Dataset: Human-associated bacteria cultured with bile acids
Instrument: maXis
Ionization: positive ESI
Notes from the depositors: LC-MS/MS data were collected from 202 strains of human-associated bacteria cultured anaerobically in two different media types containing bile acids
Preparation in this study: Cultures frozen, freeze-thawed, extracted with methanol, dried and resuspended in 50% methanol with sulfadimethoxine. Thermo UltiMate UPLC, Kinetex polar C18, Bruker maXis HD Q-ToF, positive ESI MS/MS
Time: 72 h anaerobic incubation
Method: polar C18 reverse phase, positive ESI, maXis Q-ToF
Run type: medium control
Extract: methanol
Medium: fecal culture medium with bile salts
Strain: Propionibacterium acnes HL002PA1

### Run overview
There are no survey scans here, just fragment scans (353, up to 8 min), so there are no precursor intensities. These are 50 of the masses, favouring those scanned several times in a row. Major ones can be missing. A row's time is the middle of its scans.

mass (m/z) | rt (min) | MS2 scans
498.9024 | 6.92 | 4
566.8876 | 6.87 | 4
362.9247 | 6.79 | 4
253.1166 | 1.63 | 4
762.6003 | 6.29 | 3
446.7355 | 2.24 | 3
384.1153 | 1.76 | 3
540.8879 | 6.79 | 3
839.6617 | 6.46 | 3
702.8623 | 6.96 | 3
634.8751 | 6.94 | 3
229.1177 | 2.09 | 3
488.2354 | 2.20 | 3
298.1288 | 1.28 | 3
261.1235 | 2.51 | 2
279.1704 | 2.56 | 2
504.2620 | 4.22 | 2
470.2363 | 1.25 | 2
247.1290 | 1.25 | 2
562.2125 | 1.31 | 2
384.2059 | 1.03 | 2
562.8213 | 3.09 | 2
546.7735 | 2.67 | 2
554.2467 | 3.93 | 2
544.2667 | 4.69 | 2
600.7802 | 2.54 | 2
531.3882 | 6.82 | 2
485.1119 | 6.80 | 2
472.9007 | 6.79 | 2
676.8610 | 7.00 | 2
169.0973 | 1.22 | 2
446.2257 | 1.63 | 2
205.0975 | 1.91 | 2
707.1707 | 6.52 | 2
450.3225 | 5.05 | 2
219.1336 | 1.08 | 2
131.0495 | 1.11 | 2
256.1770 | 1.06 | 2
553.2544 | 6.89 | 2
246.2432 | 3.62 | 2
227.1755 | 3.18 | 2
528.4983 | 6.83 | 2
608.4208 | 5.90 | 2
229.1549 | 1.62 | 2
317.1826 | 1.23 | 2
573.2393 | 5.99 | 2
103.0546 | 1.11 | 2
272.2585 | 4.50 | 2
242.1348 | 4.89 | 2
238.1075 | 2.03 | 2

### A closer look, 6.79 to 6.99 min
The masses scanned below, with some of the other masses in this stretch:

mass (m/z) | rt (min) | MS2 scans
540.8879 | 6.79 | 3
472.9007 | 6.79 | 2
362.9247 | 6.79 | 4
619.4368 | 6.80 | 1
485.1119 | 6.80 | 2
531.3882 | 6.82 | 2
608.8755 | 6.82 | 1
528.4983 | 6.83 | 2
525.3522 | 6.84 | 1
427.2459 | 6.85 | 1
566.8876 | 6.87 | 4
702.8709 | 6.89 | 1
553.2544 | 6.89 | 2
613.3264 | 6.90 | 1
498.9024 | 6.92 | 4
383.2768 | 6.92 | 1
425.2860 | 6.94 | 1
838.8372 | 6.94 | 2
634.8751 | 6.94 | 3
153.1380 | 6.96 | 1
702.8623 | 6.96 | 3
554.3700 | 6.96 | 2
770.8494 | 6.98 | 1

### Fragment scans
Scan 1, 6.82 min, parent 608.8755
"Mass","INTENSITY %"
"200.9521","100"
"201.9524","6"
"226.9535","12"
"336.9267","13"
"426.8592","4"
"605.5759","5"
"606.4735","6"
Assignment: Reads as inorganic or metal-containing ion. Estimated probability 0.80.

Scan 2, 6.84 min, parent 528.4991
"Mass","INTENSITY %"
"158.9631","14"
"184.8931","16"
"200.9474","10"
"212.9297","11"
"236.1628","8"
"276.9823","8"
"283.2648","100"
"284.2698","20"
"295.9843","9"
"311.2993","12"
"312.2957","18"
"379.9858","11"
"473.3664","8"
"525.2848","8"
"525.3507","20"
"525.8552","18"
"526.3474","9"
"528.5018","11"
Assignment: Best ion formula, uncertain: C32H66NO4+.

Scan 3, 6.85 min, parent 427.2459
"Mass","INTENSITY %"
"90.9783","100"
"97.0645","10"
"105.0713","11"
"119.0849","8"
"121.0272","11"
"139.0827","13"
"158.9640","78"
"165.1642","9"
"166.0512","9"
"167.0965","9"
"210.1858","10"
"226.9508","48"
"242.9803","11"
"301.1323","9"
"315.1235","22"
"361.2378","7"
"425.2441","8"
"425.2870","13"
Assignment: Best ion formula, uncertain: C24H36NaO5+. A better scan would help confirm this.

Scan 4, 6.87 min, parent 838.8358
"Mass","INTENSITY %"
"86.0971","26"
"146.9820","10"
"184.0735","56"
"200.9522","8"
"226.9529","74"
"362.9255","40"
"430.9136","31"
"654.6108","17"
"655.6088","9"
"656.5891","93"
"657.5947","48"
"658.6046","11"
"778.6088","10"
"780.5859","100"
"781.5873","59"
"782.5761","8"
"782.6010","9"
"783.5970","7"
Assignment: Reads as salt cluster ion. A better scan would help confirm this. Estimated probability 0.88.

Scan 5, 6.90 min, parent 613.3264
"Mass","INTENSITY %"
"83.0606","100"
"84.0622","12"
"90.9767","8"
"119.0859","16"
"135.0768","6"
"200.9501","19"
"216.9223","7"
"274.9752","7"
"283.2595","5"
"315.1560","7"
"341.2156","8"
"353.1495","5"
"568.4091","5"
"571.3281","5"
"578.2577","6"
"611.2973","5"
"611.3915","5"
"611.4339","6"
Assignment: Best ion formula, uncertain: C34H37N12+. A better scan would help confirm this. Estimated probability 0.76.
Fragment ions:
83.0606 C4H7N2+
119.0859 C9H11+
353.1495 C21H17N6+

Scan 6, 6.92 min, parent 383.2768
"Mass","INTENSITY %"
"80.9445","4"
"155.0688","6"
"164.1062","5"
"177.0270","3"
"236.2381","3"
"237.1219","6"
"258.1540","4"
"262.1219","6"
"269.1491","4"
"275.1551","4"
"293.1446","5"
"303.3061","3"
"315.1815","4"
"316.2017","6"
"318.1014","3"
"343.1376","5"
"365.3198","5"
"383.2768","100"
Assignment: Best ion formula, uncertain: C22H39O5+. A better scan would help confirm this.

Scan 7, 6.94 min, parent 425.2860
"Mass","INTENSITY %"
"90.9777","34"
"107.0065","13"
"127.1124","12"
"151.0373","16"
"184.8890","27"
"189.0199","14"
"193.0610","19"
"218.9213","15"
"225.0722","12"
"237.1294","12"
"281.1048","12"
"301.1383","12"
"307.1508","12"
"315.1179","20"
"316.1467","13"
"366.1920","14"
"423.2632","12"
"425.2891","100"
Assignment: Best ion formula, uncertain: C22H42NaO6+. A better scan would help confirm this.

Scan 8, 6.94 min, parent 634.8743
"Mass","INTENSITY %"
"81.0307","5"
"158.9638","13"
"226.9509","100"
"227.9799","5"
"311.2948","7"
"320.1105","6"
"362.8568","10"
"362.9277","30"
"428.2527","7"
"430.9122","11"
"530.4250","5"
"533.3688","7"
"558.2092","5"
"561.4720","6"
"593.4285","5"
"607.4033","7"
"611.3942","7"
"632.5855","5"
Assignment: Reads as salt cluster ion. A better scan would help confirm this. Estimated probability 0.78.

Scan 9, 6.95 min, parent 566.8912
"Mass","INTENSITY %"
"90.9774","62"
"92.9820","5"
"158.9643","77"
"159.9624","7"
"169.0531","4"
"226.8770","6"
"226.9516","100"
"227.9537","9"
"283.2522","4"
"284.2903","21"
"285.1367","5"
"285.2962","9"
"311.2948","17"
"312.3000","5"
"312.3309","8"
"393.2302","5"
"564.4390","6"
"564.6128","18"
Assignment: Reads as salt cluster ion. Estimated probability 0.80.

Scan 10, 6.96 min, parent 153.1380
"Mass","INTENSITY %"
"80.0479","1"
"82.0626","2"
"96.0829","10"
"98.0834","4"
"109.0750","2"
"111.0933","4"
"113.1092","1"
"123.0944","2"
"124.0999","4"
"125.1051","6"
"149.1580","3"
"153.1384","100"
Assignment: Ion formula C9H17N2+; adduct and structure open. A better scan would help confirm this.

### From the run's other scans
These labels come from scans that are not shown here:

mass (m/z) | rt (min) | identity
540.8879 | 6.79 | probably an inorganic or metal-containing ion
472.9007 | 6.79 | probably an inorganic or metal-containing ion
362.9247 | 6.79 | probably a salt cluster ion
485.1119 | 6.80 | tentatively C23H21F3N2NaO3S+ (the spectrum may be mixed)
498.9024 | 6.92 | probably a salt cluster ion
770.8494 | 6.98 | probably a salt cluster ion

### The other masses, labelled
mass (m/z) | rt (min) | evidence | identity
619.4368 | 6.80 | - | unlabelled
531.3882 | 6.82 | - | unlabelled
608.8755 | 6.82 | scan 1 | probably an inorganic or metal-containing ion
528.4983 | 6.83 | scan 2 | tentatively C32H66NO4+
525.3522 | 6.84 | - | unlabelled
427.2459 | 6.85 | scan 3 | tentatively C24H36NaO5+
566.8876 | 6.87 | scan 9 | probably a salt cluster ion
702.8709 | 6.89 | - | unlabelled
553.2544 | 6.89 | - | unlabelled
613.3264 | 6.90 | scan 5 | tentatively C34H37N12+
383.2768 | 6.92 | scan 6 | tentatively C22H39O5+
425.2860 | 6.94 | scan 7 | tentatively C22H42NaO6+
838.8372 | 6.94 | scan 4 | probably a salt cluster ion
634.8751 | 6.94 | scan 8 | probably a salt cluster ion
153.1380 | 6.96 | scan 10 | probably C9H17N2+
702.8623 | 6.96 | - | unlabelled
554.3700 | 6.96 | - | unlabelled